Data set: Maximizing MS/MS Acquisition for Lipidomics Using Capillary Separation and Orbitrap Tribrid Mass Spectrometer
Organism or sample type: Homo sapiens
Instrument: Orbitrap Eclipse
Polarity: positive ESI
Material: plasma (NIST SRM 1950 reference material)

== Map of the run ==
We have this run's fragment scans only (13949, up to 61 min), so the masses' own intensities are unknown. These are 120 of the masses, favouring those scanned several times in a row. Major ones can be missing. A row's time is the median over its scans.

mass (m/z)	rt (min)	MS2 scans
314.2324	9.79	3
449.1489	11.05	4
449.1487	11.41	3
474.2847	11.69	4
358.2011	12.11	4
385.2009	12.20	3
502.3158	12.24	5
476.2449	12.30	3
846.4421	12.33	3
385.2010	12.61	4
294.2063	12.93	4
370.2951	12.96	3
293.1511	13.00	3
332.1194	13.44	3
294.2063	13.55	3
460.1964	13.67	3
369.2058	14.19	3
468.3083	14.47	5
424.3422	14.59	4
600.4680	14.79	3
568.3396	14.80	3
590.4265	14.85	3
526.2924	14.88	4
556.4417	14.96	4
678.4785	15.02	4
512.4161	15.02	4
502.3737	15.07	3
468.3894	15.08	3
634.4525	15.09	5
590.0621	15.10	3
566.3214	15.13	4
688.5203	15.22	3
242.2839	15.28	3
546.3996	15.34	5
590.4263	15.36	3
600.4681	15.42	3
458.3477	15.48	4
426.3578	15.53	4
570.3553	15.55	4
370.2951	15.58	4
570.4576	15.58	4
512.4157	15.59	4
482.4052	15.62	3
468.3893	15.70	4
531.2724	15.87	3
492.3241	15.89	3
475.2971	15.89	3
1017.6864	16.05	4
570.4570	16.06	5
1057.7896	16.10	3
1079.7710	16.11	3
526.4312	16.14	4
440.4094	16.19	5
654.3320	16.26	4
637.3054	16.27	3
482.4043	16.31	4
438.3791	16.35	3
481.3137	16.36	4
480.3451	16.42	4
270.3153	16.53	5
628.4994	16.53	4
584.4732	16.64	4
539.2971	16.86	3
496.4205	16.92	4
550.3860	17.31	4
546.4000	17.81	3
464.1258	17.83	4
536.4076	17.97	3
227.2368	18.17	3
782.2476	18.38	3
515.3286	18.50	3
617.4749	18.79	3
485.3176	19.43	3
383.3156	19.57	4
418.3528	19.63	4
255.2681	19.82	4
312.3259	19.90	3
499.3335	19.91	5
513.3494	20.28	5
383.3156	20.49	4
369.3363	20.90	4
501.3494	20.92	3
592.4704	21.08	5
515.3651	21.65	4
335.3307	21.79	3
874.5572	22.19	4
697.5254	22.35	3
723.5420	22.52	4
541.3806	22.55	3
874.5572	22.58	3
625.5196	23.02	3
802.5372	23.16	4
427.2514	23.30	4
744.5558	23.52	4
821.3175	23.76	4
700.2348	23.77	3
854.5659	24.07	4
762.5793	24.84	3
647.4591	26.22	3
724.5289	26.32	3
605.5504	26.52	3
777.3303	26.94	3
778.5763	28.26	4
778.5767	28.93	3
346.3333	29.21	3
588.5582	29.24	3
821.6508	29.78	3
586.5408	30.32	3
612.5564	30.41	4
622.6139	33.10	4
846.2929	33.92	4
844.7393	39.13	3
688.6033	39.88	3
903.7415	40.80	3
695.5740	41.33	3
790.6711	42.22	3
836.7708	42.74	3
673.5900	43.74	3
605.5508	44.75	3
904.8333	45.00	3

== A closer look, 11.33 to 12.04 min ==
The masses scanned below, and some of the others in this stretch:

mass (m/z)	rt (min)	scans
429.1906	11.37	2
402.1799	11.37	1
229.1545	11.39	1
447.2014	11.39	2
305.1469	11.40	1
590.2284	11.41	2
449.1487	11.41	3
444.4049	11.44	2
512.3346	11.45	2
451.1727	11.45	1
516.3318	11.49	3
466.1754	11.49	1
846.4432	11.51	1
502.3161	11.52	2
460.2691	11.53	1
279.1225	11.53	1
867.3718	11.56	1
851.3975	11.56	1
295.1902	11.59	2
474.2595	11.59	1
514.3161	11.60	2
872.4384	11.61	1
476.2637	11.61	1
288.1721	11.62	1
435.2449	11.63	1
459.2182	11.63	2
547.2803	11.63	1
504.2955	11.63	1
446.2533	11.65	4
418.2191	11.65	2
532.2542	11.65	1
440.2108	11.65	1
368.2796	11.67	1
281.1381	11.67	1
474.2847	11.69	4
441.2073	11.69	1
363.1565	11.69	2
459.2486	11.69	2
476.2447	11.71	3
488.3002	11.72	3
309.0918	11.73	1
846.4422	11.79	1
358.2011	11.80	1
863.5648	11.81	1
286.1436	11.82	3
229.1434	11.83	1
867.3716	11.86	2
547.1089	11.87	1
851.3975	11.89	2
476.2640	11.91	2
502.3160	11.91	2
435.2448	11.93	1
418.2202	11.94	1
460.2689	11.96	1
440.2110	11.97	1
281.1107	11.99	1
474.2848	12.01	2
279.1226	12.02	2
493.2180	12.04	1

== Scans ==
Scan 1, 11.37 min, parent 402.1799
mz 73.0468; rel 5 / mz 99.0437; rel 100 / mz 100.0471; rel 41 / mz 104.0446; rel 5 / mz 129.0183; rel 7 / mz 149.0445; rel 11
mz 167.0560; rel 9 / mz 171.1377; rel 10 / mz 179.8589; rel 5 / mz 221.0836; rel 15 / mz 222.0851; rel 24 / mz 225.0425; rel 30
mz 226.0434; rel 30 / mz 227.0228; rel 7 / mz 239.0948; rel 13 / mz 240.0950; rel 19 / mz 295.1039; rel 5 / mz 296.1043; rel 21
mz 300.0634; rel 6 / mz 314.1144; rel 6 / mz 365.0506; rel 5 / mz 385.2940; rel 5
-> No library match. No formula scored well. Low-mass fragments fit 171.1377 C10H19O2+, 167.0560 C6H7N4O2+, 149.0445 C5H9O5+, 129.0183 C5H5O4+, 99.0437 C5H7O2+.

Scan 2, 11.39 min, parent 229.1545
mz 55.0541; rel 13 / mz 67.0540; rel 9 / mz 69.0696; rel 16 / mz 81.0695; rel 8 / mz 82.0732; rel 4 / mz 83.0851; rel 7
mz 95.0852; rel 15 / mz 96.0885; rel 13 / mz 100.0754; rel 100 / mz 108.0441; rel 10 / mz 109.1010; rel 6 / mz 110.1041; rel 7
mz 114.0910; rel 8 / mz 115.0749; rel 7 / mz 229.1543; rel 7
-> Best ion formula, uncertain: C11H21N2O3+.
Annotated peaks: 55.0541 C4H7+ | 67.0540 C5H7+ | 69.0696 C5H9+ | 81.0695 C6H9+ | 83.0851 C6H11+ | 95.0852 C7H11+ | 100.0754 C5H10NO+ | 108.0441 C6H6NO+ | 109.1010 C8H13+ | 114.0910 C6H12NO+ | 115.0749 C6H11O2+ | 229.1543 precursor

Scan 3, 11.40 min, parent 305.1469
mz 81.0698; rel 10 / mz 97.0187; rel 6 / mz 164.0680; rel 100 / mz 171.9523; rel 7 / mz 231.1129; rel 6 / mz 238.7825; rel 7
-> Best ion formula, uncertain: C14H22N2NaO4+.
Annotated peaks: 81.0698 C6H9+ | 164.0680 C7H11NNaO2+ | 231.1129 C13H15N2O2+

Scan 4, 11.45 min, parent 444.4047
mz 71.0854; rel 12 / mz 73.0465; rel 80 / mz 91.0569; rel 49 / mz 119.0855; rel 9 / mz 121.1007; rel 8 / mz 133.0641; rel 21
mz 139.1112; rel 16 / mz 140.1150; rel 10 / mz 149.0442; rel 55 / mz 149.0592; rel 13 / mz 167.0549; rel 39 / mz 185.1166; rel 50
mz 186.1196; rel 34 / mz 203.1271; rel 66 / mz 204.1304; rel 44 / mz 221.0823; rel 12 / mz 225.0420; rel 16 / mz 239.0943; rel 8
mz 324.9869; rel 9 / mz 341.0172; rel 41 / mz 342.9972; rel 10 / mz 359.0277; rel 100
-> Ion C26H54NO4+, likely [M+NH4]+ of C26H50O4; structure open. Much of the strong signal is not assigned to this ion.

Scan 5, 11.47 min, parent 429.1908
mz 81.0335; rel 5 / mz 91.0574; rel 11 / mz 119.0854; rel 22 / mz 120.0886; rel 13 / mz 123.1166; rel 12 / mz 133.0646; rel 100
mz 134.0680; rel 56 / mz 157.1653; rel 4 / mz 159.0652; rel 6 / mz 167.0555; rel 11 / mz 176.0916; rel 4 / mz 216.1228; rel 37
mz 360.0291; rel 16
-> Best ion formula, uncertain: C24H29O7+. This ion alone may not settle the call.
Annotated peaks: 81.0335 C5H5O+ | 119.0854 C9H11+ | 123.1166 C9H15+ | 133.0646 C9H9O+ | 159.0652 C7H11O4+ | 167.0555 C5H11O6+

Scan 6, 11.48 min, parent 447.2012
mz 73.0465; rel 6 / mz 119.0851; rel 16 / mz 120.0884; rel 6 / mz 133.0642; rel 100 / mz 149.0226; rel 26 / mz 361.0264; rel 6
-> Ion C24H31O8+, likely [M+H]+ of C24H30O8; structure open.
Annotated peaks: 119.0851 C9H11+ | 133.0642 C9H9O+ | 149.0226 C8H5O3+

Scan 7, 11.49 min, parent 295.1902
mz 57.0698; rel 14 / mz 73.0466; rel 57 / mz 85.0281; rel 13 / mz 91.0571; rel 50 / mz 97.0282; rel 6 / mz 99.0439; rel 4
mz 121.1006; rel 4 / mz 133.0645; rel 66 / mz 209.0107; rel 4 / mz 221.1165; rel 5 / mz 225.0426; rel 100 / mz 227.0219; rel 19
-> Likely siloxane background ion. This scan alone may not settle the call.

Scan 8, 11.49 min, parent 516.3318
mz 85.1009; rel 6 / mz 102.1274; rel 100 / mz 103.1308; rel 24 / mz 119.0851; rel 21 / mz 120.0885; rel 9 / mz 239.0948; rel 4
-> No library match. No formula scored well. Low-mass fragments fit 119.0851 C9H11+, 102.1274 C6H16N+, 85.1009 C6H13+.

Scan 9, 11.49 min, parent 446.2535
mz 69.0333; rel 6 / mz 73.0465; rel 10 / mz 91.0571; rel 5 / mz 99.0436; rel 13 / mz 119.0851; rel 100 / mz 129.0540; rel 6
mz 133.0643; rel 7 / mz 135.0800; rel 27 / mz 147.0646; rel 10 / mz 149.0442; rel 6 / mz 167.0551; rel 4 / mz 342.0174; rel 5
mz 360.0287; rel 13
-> Ion C25H36NO6+, likely [M+NH4]+ of C25H32O6; structure open.
Candidates for C25H32O6 [M+NH4]+, with the chance of each: Cc1ccc(C2OC(C(O)CO)C3OC(c4ccc(C)c(C)c4)OC(C)C3O2)cc1C, p=0.13 | Cc1ccc(C2OC3COC(c4ccc(C(C)C)cc4)OC3C(C(O)CO)O2)cc1C, p=0.09 | Cc1ccc(C2OCC3OC(c4ccc(C(C)C)cc4)OC(C(O)CO)C3O2)cc1C, p=0.05 | not listed, p=0.73
Annotated peaks: 69.0333 C4H5O+ | 99.0436 C5H7O2+ | 119.0851 C9H11+ | 129.0540 C6H9O3+ | 133.0643 C9H9O+ | 135.0800 C9H11O+ | 147.0646 C6H11O4+ | 149.0442 C5H9O5+ | 167.0551 C5H11O6+

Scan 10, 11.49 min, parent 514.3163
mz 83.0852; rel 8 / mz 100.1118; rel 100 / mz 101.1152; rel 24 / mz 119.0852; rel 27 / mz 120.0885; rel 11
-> Best ion formula, uncertain: C30H44NO6+.
Annotated peaks: 83.0852 C6H11+ | 100.1118 C6H14N+ | 119.0852 C9H11+

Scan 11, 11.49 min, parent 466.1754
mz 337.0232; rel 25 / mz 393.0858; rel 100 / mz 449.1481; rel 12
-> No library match. Formula candidates: C28H24N3O4+, score 0.43. Neutral losses: NH3 to 449.1481.

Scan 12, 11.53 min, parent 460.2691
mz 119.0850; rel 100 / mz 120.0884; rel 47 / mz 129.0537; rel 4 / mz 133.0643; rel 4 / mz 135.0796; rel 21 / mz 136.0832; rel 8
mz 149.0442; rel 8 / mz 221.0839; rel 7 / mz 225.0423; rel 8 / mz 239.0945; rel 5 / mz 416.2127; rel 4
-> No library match. No formula scored well. Low-mass fragments fit 149.0442 C5H9O5+, 135.0796 C9H11O+, 119.0850 C9H11+.

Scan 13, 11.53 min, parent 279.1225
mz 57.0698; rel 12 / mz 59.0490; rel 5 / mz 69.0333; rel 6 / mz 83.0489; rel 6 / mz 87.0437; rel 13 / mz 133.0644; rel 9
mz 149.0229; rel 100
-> Ion C15H19O5+, likely [M+H]+ of C15H18O5; structure open.
Annotated peaks: 57.0698 C4H9+ | 59.0490 C3H7O+ | 69.0333 C4H5O+ | 83.0489 C5H7O+ | 87.0437 C4H7O2+ | 133.0644 C9H9O+ | 149.0229 C8H5O3+

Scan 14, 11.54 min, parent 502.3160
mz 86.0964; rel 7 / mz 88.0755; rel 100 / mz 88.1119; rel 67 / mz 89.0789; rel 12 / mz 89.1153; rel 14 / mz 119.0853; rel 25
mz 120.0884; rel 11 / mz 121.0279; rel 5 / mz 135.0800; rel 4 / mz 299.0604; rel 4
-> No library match. No formula scored well. Low-mass fragments fit 119.0853 C9H11+, 88.1119 C5H14N+, 88.0755 C4H10NO+, 86.0964 C5H12N+.

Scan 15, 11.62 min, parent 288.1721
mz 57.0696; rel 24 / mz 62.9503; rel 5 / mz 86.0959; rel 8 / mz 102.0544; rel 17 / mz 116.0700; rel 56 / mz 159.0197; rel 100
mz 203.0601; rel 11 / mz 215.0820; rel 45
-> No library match. Formula candidates: C14H27NO3P+, score 0.79. If right, neutral C14H26NO3P, [M+H]+. If C14H27NO3P+: peaks explained: 215.0820 C10H16O3P+, 159.0197 C6H8O3P+, 86.0959 C5H12N+, 57.0696 C4H9+.

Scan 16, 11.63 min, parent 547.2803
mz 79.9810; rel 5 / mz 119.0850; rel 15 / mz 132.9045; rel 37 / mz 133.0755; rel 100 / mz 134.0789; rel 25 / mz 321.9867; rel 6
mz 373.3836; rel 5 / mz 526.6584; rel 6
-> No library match. No formula scored well. Low-mass fragments fit 133.0755 C8H9N2+, 119.0850 C9H11+.

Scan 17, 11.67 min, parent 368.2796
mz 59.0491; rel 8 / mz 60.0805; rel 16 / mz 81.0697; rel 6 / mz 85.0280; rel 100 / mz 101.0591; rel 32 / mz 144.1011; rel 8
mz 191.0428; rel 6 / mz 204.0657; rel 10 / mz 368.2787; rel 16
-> Composition C21H38NO4+; not identified further. Likely class: Fatty Acyls.
Annotated peaks: 59.0491 C3H7O+ | 60.0805 C3H10N+ | 81.0697 C6H9+ | 85.0280 C4H5O2+ | 101.0591 C5H9O2+ | 144.1011 C7H14NO2+ | 368.2787 precursor

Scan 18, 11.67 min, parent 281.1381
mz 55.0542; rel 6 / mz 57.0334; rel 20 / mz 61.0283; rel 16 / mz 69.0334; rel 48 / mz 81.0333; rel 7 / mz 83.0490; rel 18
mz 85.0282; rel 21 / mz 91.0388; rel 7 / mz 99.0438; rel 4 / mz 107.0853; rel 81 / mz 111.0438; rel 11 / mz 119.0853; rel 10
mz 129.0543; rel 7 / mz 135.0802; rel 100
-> Composition C15H21O5+; not identified further.
Candidates for C15H22O6 [M+H-H2O]+, with the chance of each: Cc1ccc(C2OC(CO)C(O)C(C(O)CO)O2)cc1C, p=0.27 | Cc1ccc(C2OCC(O)C(C(O)C(O)CO)O2)cc1C, p=0.09 | Cc1ccc(C2OCC(O)C(C(O)C(O)CO)O2)c(C)c1, p=0.07 | not listed, p=0.57
Annotated peaks: 55.0542 C4H7+ | 57.0334 C3H5O+ | 61.0283 C2H5O2+ | 69.0334 C4H5O+ | 81.0333 C5H5O+ | 83.0490 C5H7O+ | 85.0282 C4H5O2+ | 91.0388 C3H7O3+ | 99.0438 C5H7O2+ | 107.0853 C8H11+ | 111.0438 C6H7O2+ | 119.0853 C9H11+ | 129.0543 C6H9O3+ | 135.0802 C9H11O+

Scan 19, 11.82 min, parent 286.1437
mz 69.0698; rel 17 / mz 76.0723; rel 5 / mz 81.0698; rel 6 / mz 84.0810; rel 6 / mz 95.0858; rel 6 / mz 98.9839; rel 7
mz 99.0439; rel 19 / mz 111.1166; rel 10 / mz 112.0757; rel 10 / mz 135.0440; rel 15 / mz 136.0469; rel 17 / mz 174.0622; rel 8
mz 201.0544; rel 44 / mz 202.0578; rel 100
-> Composition C17H20NO3+; not identified further. Much of the strong signal is not assigned to this ion.

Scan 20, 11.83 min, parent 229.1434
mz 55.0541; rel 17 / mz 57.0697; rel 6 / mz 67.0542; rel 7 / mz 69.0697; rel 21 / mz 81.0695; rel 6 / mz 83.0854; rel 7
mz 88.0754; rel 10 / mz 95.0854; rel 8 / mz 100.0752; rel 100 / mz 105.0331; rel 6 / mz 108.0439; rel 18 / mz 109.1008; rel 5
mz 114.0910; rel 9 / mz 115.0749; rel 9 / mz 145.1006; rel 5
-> Best ion formula, uncertain: C12H21O4+. This spectrum alone may not be enough to confirm it. Much of the strong signal is not assigned to this ion.

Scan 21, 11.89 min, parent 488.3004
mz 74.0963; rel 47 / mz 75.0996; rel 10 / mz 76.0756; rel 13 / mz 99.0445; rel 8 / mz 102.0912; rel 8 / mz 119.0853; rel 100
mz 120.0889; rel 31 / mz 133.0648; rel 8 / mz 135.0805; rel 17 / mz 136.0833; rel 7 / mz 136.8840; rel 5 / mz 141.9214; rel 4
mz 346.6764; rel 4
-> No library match. No formula scored well. Low-mass fragments fit 135.0805 C9H11O+, 119.0853 C9H11+, 102.0912 C5H12NO+, 76.0756 C3H10NO+, 74.0963 C4H12N+.

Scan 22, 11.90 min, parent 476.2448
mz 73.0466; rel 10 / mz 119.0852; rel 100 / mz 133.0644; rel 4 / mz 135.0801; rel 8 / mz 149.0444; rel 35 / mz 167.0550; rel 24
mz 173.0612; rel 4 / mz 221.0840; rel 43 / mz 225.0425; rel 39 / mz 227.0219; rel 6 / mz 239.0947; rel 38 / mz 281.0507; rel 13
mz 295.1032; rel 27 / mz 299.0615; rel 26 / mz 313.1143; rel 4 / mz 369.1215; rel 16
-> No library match. No formula scored well. Low-mass fragments fit 149.0444 C5H9O5+, 135.0801 C9H11O+, 119.0852 C9H11+.

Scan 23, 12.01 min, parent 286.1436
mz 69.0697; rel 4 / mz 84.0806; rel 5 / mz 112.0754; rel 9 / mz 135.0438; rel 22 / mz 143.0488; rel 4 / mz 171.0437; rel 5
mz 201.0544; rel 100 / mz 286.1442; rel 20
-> Piperine, C17H19NO3, [M+H]+, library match (level 2). SMILES O=C(C=CC=Cc1ccc2c(c1)OCO2)N1CCCCC1. Belongs to Alkaloids and derivatives.
Annotated peaks: 69.0697 C5H9+ | 84.0806 C5H10N+ tetrahydropyridinium (piperidine type) | 112.0754 C6H10NO+ (*C(=O)N1CCCCC1) | 135.0438 C8H7O2+ | 143.0488 C10H7O+ | 171.0437 C11H7O2+ | 201.0544 C12H9O3+ (*C(=O)C=CC=Cc1ccc2c(c1)OCO2) | 286.1442 precursor

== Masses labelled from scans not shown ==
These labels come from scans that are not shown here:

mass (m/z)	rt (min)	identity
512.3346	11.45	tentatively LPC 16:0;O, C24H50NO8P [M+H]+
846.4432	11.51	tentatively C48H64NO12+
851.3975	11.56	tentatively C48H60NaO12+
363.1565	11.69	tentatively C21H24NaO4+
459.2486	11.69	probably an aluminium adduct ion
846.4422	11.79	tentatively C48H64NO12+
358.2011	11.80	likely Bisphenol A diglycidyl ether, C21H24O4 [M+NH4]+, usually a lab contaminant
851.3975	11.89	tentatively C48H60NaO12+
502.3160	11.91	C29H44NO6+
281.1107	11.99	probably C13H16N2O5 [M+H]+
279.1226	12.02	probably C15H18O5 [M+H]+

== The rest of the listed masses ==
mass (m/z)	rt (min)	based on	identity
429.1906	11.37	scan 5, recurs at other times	tentatively C24H29O7+ (perhaps background, or a peak's tail)
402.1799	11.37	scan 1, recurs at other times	unknown (perhaps background, or a peak's tail)
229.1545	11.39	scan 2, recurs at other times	tentatively C11H21N2O3+ (perhaps background, or a peak's tail)
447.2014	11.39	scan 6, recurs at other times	probably C24H30O8 [M+H]+ (perhaps background, or a peak's tail)
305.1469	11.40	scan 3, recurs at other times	tentatively C14H22N2NaO4+ (perhaps background, or a peak's tail)
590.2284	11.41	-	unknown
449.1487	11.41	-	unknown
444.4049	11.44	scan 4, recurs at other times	probably C26H50O4 [M+NH4]+ (the spectrum may be mixed) (perhaps background, or a peak's tail)
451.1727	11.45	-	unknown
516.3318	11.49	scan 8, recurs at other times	unknown (perhaps background, or a peak's tail)
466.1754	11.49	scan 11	unknown
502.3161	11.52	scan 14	unknown
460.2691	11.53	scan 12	unknown
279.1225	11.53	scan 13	probably C15H18O5 [M+H]+
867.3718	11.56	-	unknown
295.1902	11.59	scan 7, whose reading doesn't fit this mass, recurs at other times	unknown (perhaps background, or a peak's tail)
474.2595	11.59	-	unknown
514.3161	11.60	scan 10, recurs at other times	tentatively C30H44NO6+ (perhaps background, or a peak's tail)
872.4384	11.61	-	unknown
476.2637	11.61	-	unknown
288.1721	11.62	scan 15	unknown
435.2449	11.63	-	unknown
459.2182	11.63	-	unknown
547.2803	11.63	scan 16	unknown
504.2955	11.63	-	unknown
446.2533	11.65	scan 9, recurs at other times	probably C25H32O6 [M+NH4]+ (perhaps background, or a peak's tail)
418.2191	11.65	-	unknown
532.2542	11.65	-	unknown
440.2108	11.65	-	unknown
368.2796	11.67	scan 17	C21H38NO4+
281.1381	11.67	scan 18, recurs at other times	C15H21O5+ (perhaps background, or a peak's tail)
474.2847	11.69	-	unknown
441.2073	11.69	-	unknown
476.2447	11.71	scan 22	unknown
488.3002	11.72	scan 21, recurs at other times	unknown (perhaps background, or a peak's tail)
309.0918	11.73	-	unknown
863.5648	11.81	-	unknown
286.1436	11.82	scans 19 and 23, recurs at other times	putatively Piperine, C17H19NO3 [M+H]+ (perhaps background, or a peak's tail)
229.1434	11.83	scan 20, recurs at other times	tentatively C12H21O4+ (the spectrum may be mixed) (perhaps background, or a peak's tail)
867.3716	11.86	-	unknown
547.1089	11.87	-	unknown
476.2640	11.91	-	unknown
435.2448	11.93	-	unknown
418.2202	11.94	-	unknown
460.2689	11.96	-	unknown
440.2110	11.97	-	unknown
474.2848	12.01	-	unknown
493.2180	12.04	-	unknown